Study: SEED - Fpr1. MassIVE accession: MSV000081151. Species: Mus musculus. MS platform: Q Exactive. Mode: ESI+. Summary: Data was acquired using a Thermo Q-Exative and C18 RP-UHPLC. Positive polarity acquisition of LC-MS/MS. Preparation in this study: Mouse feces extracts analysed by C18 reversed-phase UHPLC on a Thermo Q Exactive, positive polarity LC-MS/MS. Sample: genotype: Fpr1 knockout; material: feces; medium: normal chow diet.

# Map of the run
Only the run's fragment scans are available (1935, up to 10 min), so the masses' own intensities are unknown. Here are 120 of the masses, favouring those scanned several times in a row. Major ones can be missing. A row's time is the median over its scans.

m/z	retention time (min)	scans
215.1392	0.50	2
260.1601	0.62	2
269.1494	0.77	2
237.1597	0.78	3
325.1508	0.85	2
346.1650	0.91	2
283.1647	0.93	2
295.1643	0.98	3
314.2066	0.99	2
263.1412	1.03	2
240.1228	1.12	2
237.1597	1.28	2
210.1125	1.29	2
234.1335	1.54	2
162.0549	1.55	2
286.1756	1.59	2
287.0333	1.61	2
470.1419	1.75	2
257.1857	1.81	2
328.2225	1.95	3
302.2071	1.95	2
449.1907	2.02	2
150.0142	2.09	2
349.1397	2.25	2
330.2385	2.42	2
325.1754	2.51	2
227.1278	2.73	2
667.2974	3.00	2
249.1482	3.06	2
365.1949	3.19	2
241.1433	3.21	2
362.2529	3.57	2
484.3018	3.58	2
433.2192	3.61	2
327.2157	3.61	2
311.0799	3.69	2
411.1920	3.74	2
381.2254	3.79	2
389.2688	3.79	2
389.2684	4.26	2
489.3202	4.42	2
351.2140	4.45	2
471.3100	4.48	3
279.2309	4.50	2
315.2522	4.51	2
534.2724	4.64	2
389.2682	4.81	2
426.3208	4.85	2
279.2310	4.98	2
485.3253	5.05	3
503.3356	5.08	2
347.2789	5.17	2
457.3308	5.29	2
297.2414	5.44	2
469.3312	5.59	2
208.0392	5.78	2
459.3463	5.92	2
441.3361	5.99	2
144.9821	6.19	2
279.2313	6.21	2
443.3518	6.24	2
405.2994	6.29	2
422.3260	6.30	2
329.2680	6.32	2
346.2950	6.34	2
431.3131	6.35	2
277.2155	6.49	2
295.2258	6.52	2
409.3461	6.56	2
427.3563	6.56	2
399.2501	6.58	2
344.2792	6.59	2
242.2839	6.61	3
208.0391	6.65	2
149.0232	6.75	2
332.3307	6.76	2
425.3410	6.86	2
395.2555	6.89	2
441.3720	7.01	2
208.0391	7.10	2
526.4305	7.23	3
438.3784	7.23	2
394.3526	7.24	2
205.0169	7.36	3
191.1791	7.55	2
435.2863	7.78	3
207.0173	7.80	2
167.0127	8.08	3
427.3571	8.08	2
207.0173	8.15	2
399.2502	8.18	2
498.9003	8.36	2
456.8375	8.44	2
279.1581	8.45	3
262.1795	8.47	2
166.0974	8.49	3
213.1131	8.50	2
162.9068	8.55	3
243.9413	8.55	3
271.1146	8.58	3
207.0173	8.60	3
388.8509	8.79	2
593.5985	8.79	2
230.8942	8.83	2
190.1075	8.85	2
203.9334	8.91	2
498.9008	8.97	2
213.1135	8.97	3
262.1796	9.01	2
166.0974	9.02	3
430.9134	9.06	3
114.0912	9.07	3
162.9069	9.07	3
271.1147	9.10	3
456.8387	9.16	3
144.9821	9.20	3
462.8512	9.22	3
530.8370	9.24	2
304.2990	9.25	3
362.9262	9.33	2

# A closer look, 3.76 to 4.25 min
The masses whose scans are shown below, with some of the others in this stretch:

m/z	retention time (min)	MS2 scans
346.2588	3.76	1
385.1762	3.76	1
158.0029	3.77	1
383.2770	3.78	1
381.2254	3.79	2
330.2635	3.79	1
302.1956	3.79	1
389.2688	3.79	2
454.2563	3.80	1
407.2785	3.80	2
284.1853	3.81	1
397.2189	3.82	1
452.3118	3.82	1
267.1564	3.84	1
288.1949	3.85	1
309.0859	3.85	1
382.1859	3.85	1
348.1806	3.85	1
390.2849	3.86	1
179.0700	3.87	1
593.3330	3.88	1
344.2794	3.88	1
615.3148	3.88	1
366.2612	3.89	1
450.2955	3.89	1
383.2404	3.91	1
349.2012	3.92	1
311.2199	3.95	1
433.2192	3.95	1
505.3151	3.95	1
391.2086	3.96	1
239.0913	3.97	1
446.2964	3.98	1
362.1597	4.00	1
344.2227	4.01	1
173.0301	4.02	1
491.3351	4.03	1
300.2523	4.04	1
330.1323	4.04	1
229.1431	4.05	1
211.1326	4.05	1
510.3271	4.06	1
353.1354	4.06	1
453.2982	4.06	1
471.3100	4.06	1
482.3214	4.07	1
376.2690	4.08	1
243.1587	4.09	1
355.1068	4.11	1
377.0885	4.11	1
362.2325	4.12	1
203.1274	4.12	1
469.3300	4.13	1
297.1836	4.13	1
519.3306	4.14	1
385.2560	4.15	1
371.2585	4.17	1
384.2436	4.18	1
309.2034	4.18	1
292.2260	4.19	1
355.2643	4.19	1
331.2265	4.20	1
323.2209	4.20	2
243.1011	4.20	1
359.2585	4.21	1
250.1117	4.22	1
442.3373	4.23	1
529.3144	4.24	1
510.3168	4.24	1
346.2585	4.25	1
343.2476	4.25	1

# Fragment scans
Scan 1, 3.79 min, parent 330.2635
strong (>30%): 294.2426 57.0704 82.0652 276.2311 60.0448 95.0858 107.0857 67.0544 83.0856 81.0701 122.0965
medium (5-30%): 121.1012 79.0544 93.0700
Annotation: Likely formula C18H35NO4 ([M+H]+, ion C18H36NO4+).
Assigned peaks:
- 57.0704: C4H9+
- 60.0448: C2H6NO+
- 67.0544: C5H7+
- 79.0544: C6H7+
- 81.0701: C6H9+
- 82.0652: C5H8N+
- 83.0856: C6H11+
- 93.0700: C7H9+
- 95.0858: C7H11+
- 107.0857: C8H11+
- 121.1012: C9H13+
- 122.0965: C8H12N+
- 276.2311: C18H30NO+ (3 H2O lost)
- 294.2426: C18H32NO2+ (2 H2O lost)

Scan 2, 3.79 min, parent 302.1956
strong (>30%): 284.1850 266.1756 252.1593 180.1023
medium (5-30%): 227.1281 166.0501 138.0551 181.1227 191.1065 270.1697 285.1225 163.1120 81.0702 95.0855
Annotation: Likely formula C15H27NO5 ([M+H]+, ion C15H28NO5+).
Assigned peaks:
- 81.0702: C6H9+
- 95.0855: C7H11+
- 138.0551: C7H8NO2+
- 163.1120: C11H15O+
- 166.0501: C8H8NO3+
- 181.1227: C11H17O2+ (C4H11NO3 lost)
- 191.1065: C12H15O2+
- 227.1281: C12H19O4+ (C3H9NO lost)
- 252.1593: C14H22NO3+
- 266.1756: C15H24NO3+ (2 H2O lost)
- 270.1697: C14H24NO4+ (CH4O lost)
- 284.1850: C15H26NO4+ (H2O lost)

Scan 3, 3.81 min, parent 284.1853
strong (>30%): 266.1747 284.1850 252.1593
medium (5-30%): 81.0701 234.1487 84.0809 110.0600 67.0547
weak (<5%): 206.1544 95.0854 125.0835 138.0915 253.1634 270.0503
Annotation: Appears at about the same time as scan 2, and together they fit one molecule, C15H27NO5, as [M+H]+ there and [M+H-H2O]+ here. The ion is then C15H26NO4+.
Assigned peaks:
- 67.0547: C5H7+
- 81.0701: C6H9+
- 84.0809: C5H10N+
- 95.0854: C7H11+ (C8H15NO4 lost)
- 110.0600: C6H8NO+ (C9H18O3 lost)
- 206.1544: C13H20NO+ (C2H6O3 lost)
- 234.1487: C14H20NO2+
- 252.1593: C14H22NO3+ (CH4O lost)
- 266.1747: C15H24NO3+ (H2O lost)
- 284.1850: C15H26NO4+ (precursor)

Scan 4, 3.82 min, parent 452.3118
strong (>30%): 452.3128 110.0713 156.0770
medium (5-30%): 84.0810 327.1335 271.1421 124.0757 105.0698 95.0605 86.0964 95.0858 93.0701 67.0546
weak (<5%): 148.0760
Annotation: Likely formula C24H41N3O5 ([M+H]+, ion C24H42N3O5+).
Chance of each structure for C24H41N3O5 [M+H]+:
- 0.07 O=C(O)CCCCCCCCCCCCCCCCC(=O)NC(Cc1cnc[nH]1)C(=O)O (in silico)
- 0.05 O=C(CCCCCCCC1OC1CCCCCCCCO)NC(Cc1cnc[nH]1)C(=O)O (in silico)
- 0.88 other
Assigned peaks:
- 67.0546: C5H7+
- 84.0810: C5H10N+
- 86.0964: C5H12N+
- 93.0701: C7H9+
- 95.0605: C5H7N2+
- 95.0858: C7H11+
- 105.0698: C8H9+
- 110.0713: C5H8N3+
- 124.0757: C7H10NO+
- 148.0760: C9H10NO+
- 156.0770: C6H10N3O2+
- 271.1421: C13H21NO5+•
- 452.3128: C24H42N3O5+ (precursor)

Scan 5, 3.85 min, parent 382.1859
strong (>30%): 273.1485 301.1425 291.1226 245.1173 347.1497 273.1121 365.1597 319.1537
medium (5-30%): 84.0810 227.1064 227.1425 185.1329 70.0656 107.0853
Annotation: Composition C19H28NO7+; not identified further.
Assigned peaks:
- 107.0853: C8H11+
- 185.1329: C14H17+ (C5H11NO7 lost)
- 227.1425: C16H19O+ (C3H9NO6 lost)
- 245.1173: C15H17O3+ (C4H11NO4 lost)
- 273.1121: C16H17O4+
- 273.1485: C17H21O3+ (C2H7NO4 lost)
- 291.1226: C16H19O5+ (C3H9NO2 lost)
- 301.1425: C18H21O4+
- 319.1537: C18H23O5+ (CH5NO2 lost)
- 347.1497: C19H23O6+ (H2O + NH3 lost)
- 365.1597: C19H25O7+ (NH3 lost)

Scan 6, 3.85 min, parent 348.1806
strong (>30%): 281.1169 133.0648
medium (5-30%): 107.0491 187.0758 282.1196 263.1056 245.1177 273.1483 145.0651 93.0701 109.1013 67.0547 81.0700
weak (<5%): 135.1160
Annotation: Likely formula C19H22O5 ([M+NH4]+, ion C19H26NO5+).
Assigned peaks:
- 67.0547: C5H7+
- 81.0700: C6H9+
- 93.0701: C7H9+
- 107.0491: C7H7O+
- 109.1013: C8H13+
- 133.0648: C9H9O+
- 145.0651: C10H9O+
- 187.0758: C12H11O2+ (C7H15NO3 lost)
- 245.1177: C15H17O3+ (C4H9NO2 lost)
- 263.1056: C18H15O2+
- 273.1483: C17H21O3+ (C2H5NO2 lost)
- 281.1169: C18H17O3+

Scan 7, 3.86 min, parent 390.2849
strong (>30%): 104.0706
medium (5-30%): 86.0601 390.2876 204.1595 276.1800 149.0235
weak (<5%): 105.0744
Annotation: Level 4: C20H40NO6+.
Assigned peaks:
- 86.0601: C4H8NO+
- 104.0706: C4H10NO2+
- 149.0235: C8H5O3+
- 204.1595: C10H22NO3+ (C10H18O3 lost)
- 276.1800: C13H26NO5+ (C7H14O lost)
- 390.2876: C20H40NO6+ (precursor)

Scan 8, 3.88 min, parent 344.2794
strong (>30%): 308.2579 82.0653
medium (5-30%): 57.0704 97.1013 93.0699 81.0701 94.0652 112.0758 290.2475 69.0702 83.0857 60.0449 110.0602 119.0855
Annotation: Composition C19H38NO4+; not identified further.
Assigned peaks:
- 57.0704: C4H9+
- 60.0449: C2H6NO+
- 69.0702: C5H9+
- 81.0701: C6H9+
- 82.0653: C5H8N+
- 83.0857: C6H11+
- 93.0699: C7H9+
- 94.0652: C6H8N+
- 97.1013: C7H13+
- 110.0602: C6H8NO+
- 112.0758: C6H10NO+
- 119.0855: C9H11+
- 290.2475: C19H32NO+ (3 H2O lost)
- 308.2579: C19H34NO2+ (2 H2O lost)

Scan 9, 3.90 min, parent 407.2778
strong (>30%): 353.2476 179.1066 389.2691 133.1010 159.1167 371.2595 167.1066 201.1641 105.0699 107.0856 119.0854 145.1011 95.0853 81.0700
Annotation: Likely formula C24H38O5 ([M+H]+, ion C24H39O5+). Class: Steroids and steroid derivatives.
Assigned peaks:
- 81.0700: C6H9+
- 95.0853: C7H11+
- 105.0699: C8H9+
- 107.0856: C8H11+
- 119.0854: C9H11+
- 133.1010: C10H13+
- 145.1011: C11H13+
- 159.1167: C12H15+
- 167.1066: C10H15O2+
- 179.1066: C11H15O2+
- 201.1641: C15H21+
- 353.2476: C24H33O2+ (3 H2O lost)
- 371.2595: C24H35O3+ (2 H2O lost)
- 389.2691: C24H37O4+ (H2O lost)

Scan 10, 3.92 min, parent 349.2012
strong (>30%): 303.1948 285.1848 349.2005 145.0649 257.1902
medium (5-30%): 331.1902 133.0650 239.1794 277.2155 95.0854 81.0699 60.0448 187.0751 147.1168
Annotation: Composition C20H29O5+; not identified further.
Assigned peaks:
- 81.0699: C6H9+
- 95.0854: C7H11+
- 133.0650: C9H9O+
- 145.0649: C10H9O+
- 147.1168: C11H15+
- 187.0751: C12H11O2+ (C8H18O3 lost)
- 239.1794: C18H23+ (C2H6O5 lost)
- 257.1902: C18H25O+ (C2H4O4 lost)
- 277.2155: C18H29O2+ (C2O3 lost)
- 285.1848: C19H25O2+ (CH2O2 + H2O lost)
- 303.1948: C19H27O3+ (CH2O2 lost)
- 331.1902: C20H27O4+ (H2O lost)
- 349.2005: C20H29O5+ (precursor)

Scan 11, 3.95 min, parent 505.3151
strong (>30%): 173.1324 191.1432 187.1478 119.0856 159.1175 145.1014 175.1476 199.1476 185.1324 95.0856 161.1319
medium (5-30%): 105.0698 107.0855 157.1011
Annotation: Likely formula C29H44O7 ([M+H]+, ion C29H45O7+).
Assigned peaks:
- 95.0856: C7H11+
- 105.0698: C8H9+
- 107.0855: C8H11+
- 119.0856: C9H11+
- 145.1014: C11H13+
- 157.1011: C12H13+
- 159.1175: C12H15+
- 161.1319: C12H17+
- 173.1324: C13H17+
- 175.1476: C13H19+
- 185.1324: C14H17+
- 187.1478: C14H19+
- 191.1432: C13H19O+
- 199.1476: C15H19+

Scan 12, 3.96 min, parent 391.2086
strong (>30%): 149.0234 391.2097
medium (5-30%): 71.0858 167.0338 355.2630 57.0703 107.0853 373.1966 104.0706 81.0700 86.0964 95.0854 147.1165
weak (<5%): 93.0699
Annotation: Likely formula C20H32O6 ([M+Na]+, ion C20H32NaO6+).
Assigned peaks:
- 57.0703: C4H9+
- 71.0858: C5H11+
- 81.0700: C6H9+
- 93.0699: C7H9+
- 95.0854: C7H11+
- 107.0853: C8H11+
- 147.1165: C11H15+
- 149.0234: C8H5O3+
- 167.0338: C8H7O4+
- 373.1966: C20H30NaO5+ (H2O lost)
- 391.2097: C20H32NaO6+ (precursor)

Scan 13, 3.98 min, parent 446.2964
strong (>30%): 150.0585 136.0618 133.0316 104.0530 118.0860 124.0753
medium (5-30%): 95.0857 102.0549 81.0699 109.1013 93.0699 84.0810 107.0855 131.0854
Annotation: By mass alone: 131.0854 C10H11+, 118.0860 C5H12NO2+, 109.1013 C8H13+, 107.0855 C8H11+, 102.0549 C4H8NO2+, 95.0857 C7H11+, 93.0699 C7H9+, 84.0810 C5H10N+, 81.0699 C6H9+. No confident formula. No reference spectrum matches.

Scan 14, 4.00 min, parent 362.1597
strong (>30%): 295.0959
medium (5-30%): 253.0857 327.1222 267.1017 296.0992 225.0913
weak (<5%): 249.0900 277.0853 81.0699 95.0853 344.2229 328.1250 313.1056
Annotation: Likely formula C19H20O6 ([M+NH4]+, ion C19H24NO6+).
Assigned peaks:
- 225.0913: C15H13O2+ (C4H11NO4 lost)
- 249.0900: C17H13O2+
- 253.0857: C16H13O3+
- 267.1017: C17H15O3+
- 295.0959: C18H15O4+
- 327.1222: C19H19O5+ (H2O + NH3 lost)

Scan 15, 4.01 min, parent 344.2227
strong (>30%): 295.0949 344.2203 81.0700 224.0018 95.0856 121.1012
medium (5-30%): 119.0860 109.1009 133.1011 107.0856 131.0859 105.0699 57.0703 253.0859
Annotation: Ion formula probably C21H30NO3+. Another ion of the same compound would help confirm this.
Assigned peaks:
- 57.0703: C4H9+
- 81.0700: C6H9+
- 95.0856: C7H11+
- 105.0699: C8H9+
- 107.0856: C8H11+
- 109.1009: C8H13+
- 119.0860: C9H11+
- 121.1012: C9H13+
- 131.0859: C10H11+
- 133.1011: C10H13+
- 344.2203: C21H30NO3+ (precursor)

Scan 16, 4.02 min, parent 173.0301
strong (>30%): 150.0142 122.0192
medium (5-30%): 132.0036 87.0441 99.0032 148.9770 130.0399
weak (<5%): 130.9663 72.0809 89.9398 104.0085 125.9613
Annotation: Reads as inorganic or metal-containing ion. This scan alone may not settle the call.

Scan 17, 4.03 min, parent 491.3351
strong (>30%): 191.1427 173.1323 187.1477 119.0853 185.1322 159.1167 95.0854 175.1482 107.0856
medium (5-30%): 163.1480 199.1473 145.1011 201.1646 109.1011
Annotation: Likely formula C29H46O6 ([M+H]+, ion C29H47O6+). Class: Prenol lipids.
Assigned peaks:
- 95.0854: C7H11+
- 107.0856: C8H11+
- 109.1011: C8H13+
- 119.0853: C9H11+
- 145.1011: C11H13+
- 159.1167: C12H15+
- 163.1480: C12H19+
- 173.1323: C13H17+
- 175.1482: C13H19+
- 185.1322: C14H17+
- 187.1477: C14H19+
- 191.1427: C13H19O+
- 199.1473: C15H19+
- 201.1646: C15H21+

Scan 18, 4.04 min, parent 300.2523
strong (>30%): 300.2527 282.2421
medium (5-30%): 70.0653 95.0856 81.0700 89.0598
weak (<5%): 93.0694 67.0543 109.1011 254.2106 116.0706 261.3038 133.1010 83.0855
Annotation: Composition C17H34NO3+; not identified further.
Assigned peaks:
- 67.0543: C5H7+
- 70.0653: C4H8N+
- 81.0700: C6H9+
- 83.0855: C6H11+
- 93.0694: C7H9+
- 95.0856: C7H11+
- 109.1011: C8H13+ (C9H21NO3 lost)
- 116.0706: C5H10NO2+ (C12H24O lost)
- 133.1010: C10H13+
- 254.2106: C15H28NO2+ (C2H6O lost)
- 282.2421: C17H32NO2+ (H2O lost)
- 300.2527: C17H34NO3+ (precursor)

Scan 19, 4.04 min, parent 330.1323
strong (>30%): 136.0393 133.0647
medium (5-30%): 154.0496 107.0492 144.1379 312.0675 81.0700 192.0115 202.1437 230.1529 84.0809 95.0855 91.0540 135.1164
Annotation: Likely formula C18H19NO5 ([M+H]+, ion C18H20NO5+). This scan alone may not settle the call.
Assigned peaks:
- 81.0700: C6H9+
- 84.0809: C5H10N+
- 91.0540: C7H7+
- 95.0855: C7H11+
- 107.0492: C7H7O+
- 133.0647: C9H9O+ (C9H11NO4 lost)
- 135.1164: C10H15+ (C8H5NO5 lost)
- 136.0393: C7H6NO2+ (C11H14O3 lost)
- 154.0496: C7H8NO3+ (C11H12O2 lost)
- 230.1529: C15H20NO+ (C3O4 lost)

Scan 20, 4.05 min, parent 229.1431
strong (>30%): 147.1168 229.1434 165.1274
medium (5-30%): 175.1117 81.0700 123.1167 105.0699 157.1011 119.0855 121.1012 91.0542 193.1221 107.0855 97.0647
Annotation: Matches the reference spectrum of FA 12:2;O2: C12H20O4, ion [M+H]+. Class: fatty acid.
Assigned peaks:
- 81.0700: C6H9+ (C6H12O4 lost)
- 91.0542: C7H7+
- 97.0647: C6H9O+ (C6H12O3 lost)
- 105.0699: C8H9+
- 107.0855: C8H11+ (C4H10O4 lost)
- 119.0855: C9H11+
- 121.1012: C9H13+ (C3H8O4 lost)
- 123.1167: C9H15+ (C3H6O4 lost)
- 147.1168: C11H15+
- 157.1011: C12H13+
- 165.1274: C11H17O+ (CH2O2 + H2O lost)
- 175.1117: C12H15O+ (3 H2O lost)
- 193.1221: C12H17O2+ (2 H2O lost)
- 229.1434: C12H21O4+ (precursor)

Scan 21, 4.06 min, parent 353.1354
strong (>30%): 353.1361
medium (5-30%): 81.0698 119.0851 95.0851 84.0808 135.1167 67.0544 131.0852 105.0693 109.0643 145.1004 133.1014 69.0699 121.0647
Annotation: By mass alone: 145.1004 C11H13+, 135.1167 C10H15+, 133.1014 C10H13+, 131.0852 C10H11+, 119.0851 C9H11+, 105.0693 C8H9+, 95.0851 C7H11+, 84.0808 C5H10N+, 81.0698 C6H9+, 69.0699 C5H9+, 67.0544 C5H7+. Commonly read as 84.0808 (lysine or pipecolate immonium), though other structures fit. No confident formula. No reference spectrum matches.

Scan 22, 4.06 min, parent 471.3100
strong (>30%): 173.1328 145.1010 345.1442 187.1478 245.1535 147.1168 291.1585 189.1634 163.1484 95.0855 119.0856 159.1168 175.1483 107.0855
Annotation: Composition C29H43O5+; not identified further.
Assigned peaks:
- 95.0855: C7H11+
- 107.0855: C8H11+
- 119.0856: C9H11+
- 145.1010: C11H13+
- 147.1168: C11H15+
- 159.1168: C12H15+
- 163.1484: C12H19+
- 173.1328: C13H17+
- 175.1483: C13H19+
- 187.1478: C14H19+
- 189.1634: C14H21+
- 245.1535: C16H21O2+
- 291.1585: C17H23O4+ (C12H20O lost)

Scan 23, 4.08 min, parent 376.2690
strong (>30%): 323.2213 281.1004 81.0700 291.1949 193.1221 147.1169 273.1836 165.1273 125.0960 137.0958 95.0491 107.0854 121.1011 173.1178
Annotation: Likely formula C19H34O6 ([M+NH4]+, ion C19H38NO6+).
Assigned peaks:
- 81.0700: C6H9+
- 95.0491: C6H7O+
- 107.0854: C8H11+
- 121.1011: C9H13+
- 125.0960: C8H13O+
- 137.0958: C9H13O+
- 147.1169: C11H15+
- 165.1273: C11H17O+
- 173.1178: C9H17O3+
- 193.1221: C12H17O2+
- 273.1836: C18H25O2+
- 291.1949: C18H27O3+
- 323.2213: C19H31O4+ (2 H2O + NH3 lost)

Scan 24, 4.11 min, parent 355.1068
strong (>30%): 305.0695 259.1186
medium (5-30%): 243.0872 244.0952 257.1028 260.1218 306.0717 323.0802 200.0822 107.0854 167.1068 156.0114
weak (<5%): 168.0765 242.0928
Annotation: Likely formula C14H18N4O5S ([M+H]+, ion C14H19N4O5S+).
Assigned peaks:
- 107.0854: C8H11+
- 156.0114: C6H6NO2S+ (C8H13N3O3 lost)
- 167.1068: C10H15O2+ (C4H4N4O3S lost)
- 168.0765: C7H10N3O2+ (C7H9NO3S lost)
- 200.0822: C11H10N3O+ (C3H9NO4S lost)
- 242.0928: C13H12N3O2+
- 243.0872: C12H11N4O2+
- 244.0952: C12H12N4O2+•
- 257.1028: C13H13N4O2+
- 259.1186: C13H15N4O2+ (CH4O3S lost)
- 305.0695: C13H13N4O3S+
- 323.0802: C13H15N4O4S+ (CH4O lost)

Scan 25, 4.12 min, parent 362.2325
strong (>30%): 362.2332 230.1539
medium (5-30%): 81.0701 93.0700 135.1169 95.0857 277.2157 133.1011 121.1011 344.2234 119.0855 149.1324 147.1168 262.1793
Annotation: Likely formula C21H31NO4 ([M+H]+, ion C21H32NO4+).
Assigned peaks:
- 81.0701: C6H9+
- 93.0700: C7H9+
- 95.0857: C7H11+
- 119.0855: C9H11+
- 121.1011: C9H13+
- 133.1011: C10H13+
- 135.1169: C10H15+
- 147.1168: C11H15+
- 149.1324: C11H17+
- 230.1539: C15H20NO+ (C6H12O3 lost)
- 262.1793: C16H24NO2+ (C5H8O2 lost)
- 277.2157: C18H29O2+ (C3H3NO2 lost)
- 344.2234: C21H30NO3+ (H2O lost)
- 362.2332: C21H32NO4+ (precursor)

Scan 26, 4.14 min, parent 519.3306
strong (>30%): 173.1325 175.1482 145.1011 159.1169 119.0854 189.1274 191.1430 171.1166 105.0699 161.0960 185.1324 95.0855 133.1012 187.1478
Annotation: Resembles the [M+H]+ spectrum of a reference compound (CC1CCC2(C(=O)O)CCC3(C)C(=CCC4C5(C)C(O)C(O)C(O)C(C)(C)C5CCC43C)C2C1(C)O, m/z 505.3524); the precursor differs by +O -H2. 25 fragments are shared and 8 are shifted. Ion C30H47O7+, neutral C30H46O7. The scaffold is a hypothesis.
Assigned peaks:
- 95.0855: C7H11+
- 105.0699: C8H9+
- 119.0854: C9H11+
- 133.1012: C10H13+
- 145.1011: C11H13+
- 159.1169: C12H15+
- 161.0960: C11H13O+
- 171.1166: C13H15+
- 173.1325: C13H17+
- 175.1482: C13H19+
- 185.1324: C14H17+
- 187.1478: C14H19+
- 189.1274: C13H17O+
- 191.1430: C13H19O+

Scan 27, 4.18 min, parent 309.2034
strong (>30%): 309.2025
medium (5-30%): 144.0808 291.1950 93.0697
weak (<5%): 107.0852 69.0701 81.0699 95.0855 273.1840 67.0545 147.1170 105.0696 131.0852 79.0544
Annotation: By mass alone: 144.0808 C10H10N+, 107.0852 C8H11+, 105.0696 C8H9+, 95.0855 C7H11+, 93.0697 C7H9+, 81.0699 C6H9+, 79.0544 C6H7+, 69.0701 C5H9+, 67.0545 C5H7+. No confident formula. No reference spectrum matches.

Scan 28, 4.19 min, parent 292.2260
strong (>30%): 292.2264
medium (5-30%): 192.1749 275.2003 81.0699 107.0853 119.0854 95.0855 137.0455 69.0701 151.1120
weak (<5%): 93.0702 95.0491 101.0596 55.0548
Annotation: Likely formula C18H29NO2 ([M+H]+, ion C18H30NO2+).
Assigned peaks:
- 55.0548: C4H7+
- 69.0701: C5H9+
- 81.0699: C6H9+
- 93.0702: C7H9+ (C11H21NO2 lost)
- 95.0491: C6H7O+ (C12H23NO lost)
- 95.0855: C7H11+ (C11H19NO2 lost)
- 101.0596: C5H9O2+ (C13H21N lost)
- 107.0853: C8H11+ (C10H19NO2 lost)
- 119.0854: C9H11+ (C9H19NO2 lost)
- 151.1120: C10H15O+ (C8H15NO lost)
- 192.1749: C13H22N+ (C5H8O2 lost)
- 275.2003: C18H27O2+ (NH3 lost)
- 292.2264: C18H30NO2+ (precursor)

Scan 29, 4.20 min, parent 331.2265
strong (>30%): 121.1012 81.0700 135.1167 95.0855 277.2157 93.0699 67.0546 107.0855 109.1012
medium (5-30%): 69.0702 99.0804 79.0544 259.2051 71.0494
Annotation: Composition C21H31O3+; not identified further.
Assigned peaks:
- 67.0546: C5H7+
- 69.0702: C5H9+
- 71.0494: C4H7O+
- 79.0544: C6H7+
- 81.0700: C6H9+
- 93.0699: C7H9+
- 95.0855: C7H11+
- 99.0804: C6H11O+
- 107.0855: C8H11+
- 109.1012: C8H13+
- 121.1012: C9H13+
- 135.1167: C10H15+ (C11H16O3 lost)
- 259.2051: C18H27O+ (C3H4O2 lost)
- 277.2157: C18H29O2+ (C3H2O lost)

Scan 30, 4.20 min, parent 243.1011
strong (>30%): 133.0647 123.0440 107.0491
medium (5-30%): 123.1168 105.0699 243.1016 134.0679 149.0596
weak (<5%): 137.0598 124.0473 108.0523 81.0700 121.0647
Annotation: Neutral formula C15H14O3 ([M+H]+); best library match Equol, SMILES Oc1ccc(C2COc3cc(O)ccc3C2)cc1. Class: Phenylpropanoids and polyketides > Isoflavonoids.
Assigned peaks:
- 81.0700: C6H9+ (C9H6O3 lost)
- 105.0699: C8H9+ (C7H6O3 lost)
- 107.0491: C7H7O+ hydroxybenzyl
- 121.0647: C8H9O+ (C7H6O2 lost)
- 123.0440: C7H7O2+ (C8H8O lost)
- 133.0647: C9H9O+ (C6H6O2 lost)
- 137.0598: C8H9O2+ (C7H6O lost)
- 149.0596: C9H9O2+ (C6H6O lost)
- 243.1016: C15H15O3+ (precursor)

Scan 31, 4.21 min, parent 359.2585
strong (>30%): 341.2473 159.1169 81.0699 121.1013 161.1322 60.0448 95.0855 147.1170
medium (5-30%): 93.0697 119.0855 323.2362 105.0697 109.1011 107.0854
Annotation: Composition C23H35O3+; not identified further. Class: Steroids and steroid derivatives.
Chance of each structure:
- 0.44 Norhyocholic acid, CC(CC(=O)O)C1CCC2C3C(O)C(O)C4CC(O)CCC4(C)C3CCC12C as [M+H-2H2O]+
- 0.06 CC12CCC(O)CC1=CCC1C2CCC2(C)C(C3COC(=O)C3)CCC12 as [M+H]+
- 0.50 other
Assigned peaks:
- 81.0699: C6H9+
- 93.0697: C7H9+
- 95.0855: C7H11+
- 105.0697: C8H9+
- 107.0854: C8H11+
- 109.1011: C8H13+
- 119.0855: C9H11+
- 121.1013: C9H13+
- 147.1170: C11H15+
- 159.1169: C12H15+
- 161.1322: C12H17+ (C11H18O3 lost)
- 323.2362: C23H31O+ (2 H2O lost)
- 341.2473: C23H33O2+ (H2O lost)

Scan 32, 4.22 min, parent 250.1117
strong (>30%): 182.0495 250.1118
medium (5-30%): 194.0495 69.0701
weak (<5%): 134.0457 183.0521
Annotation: Composition C11H16N5S+; not identified further.
Assigned peaks:
- 69.0701: C5H9+ (C6H7N5S lost)
- 182.0495: C6H8N5S+ (C5H8 lost)
- 194.0495: C7H8N5S+ (C4H8 lost)
- 250.1118: C11H16N5S+ (precursor)

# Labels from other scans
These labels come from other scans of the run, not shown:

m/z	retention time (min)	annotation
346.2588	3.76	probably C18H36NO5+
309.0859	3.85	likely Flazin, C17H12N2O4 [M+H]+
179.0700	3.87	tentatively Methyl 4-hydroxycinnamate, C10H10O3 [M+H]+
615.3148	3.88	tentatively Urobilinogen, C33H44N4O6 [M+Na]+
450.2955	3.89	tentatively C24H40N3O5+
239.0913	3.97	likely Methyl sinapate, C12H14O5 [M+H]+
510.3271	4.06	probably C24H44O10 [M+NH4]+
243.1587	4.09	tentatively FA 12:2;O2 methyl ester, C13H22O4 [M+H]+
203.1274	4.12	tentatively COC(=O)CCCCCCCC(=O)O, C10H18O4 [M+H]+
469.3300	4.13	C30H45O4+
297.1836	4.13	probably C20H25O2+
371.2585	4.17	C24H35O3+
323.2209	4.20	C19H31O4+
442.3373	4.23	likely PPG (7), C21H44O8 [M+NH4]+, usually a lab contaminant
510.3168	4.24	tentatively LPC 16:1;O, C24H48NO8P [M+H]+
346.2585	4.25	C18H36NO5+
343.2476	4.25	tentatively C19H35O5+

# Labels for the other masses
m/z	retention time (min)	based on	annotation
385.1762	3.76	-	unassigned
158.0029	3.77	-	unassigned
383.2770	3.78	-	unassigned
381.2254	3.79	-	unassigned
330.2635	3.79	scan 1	probably C18H35NO4 [M+H]+
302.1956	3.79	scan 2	probably C15H27NO5 [M+H]+
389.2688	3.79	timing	probably [M+H-H2O]+ of the molecule that gives 407.2785 (C24H38O5)
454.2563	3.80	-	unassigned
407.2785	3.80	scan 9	probably C24H38O5 [M+H]+
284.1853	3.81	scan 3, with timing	probably [M+H-H2O]+ of the molecule that gives 302.1956 (C15H27NO5)
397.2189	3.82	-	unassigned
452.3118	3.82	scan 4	probably C24H41N3O5 [M+H]+
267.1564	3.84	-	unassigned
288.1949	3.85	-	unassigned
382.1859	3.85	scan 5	C19H28NO7+
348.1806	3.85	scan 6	probably C19H22O5 [M+NH4]+
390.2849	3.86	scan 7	C20H40NO6+
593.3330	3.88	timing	probably [M+H]+ of the molecule that gives 615.3148 (tentatively Urobilinogen)
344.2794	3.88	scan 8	C19H38NO4+
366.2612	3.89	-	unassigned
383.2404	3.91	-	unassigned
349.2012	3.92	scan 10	C20H29O5+
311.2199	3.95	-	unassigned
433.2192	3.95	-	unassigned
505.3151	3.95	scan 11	probably C29H44O7 [M+H]+
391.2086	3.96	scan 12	probably C20H32O6 [M+Na]+
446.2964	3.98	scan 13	unassigned
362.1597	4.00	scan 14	probably C19H20O6 [M+NH4]+
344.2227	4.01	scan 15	tentatively C21H30NO3+
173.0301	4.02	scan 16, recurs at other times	probably an inorganic or metal-containing ion (perhaps background, or a peak's tail)
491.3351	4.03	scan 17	probably C29H46O6 [M+H]+
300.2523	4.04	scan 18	C17H34NO3+
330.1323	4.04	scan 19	probably C18H19NO5 [M+H]+
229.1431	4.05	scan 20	putatively FA 12:2;O2, C12H20O4 [M+H]+
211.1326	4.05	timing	probably [M+H-H2O]+ of the molecule that gives 229.1431 (putatively FA 12:2;O2)
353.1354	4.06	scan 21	unassigned
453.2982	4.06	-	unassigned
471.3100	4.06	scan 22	C29H43O5+
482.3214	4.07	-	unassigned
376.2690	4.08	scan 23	probably C19H34O6 [M+NH4]+
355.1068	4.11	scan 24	probably C14H18N4O5S [M+H]+
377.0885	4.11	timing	probably [M+Na]+ of the molecule that gives 355.1068 (C14H18N4O5S)
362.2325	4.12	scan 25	probably C21H31NO4 [M+H]+
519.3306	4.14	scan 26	probably C30H46O7 [M+H]+
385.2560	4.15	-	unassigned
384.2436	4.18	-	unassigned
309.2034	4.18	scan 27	unassigned
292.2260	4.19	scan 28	probably C18H29NO2 [M+H]+
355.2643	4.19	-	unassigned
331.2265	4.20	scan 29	C21H31O3+
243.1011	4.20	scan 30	putatively Equol, C15H14O3 [M+H]+
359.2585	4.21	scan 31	C23H35O3+
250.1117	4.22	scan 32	C11H16N5S+
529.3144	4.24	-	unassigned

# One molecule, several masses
- At 3.79 min, 2 masses probably come from one molecule, C15H27NO5: 302.1956 [M+H]+ and 284.1853 [M+H-H2O]+.
- At 3.80 min, 2 masses probably come from one molecule, C24H38O5: 407.2785 [M+H]+ and 389.2688 [M+H-H2O]+.
- At 3.88 min, 2 masses probably come from one molecule, tentatively Urobilinogen (C33H44N4O6): 615.3148 [M+Na]+ and 593.3330 [M+H]+.
- At 4.05 min, 2 masses probably come from one molecule, putatively FA 12:2;O2 (C12H20O4): 229.1431 [M+H]+ and 211.1326 [M+H-H2O]+.
- At 4.11 min, 2 masses probably come from one molecule, C14H18N4O5S: 355.1068 [M+H]+ and 377.0885 [M+Na]+.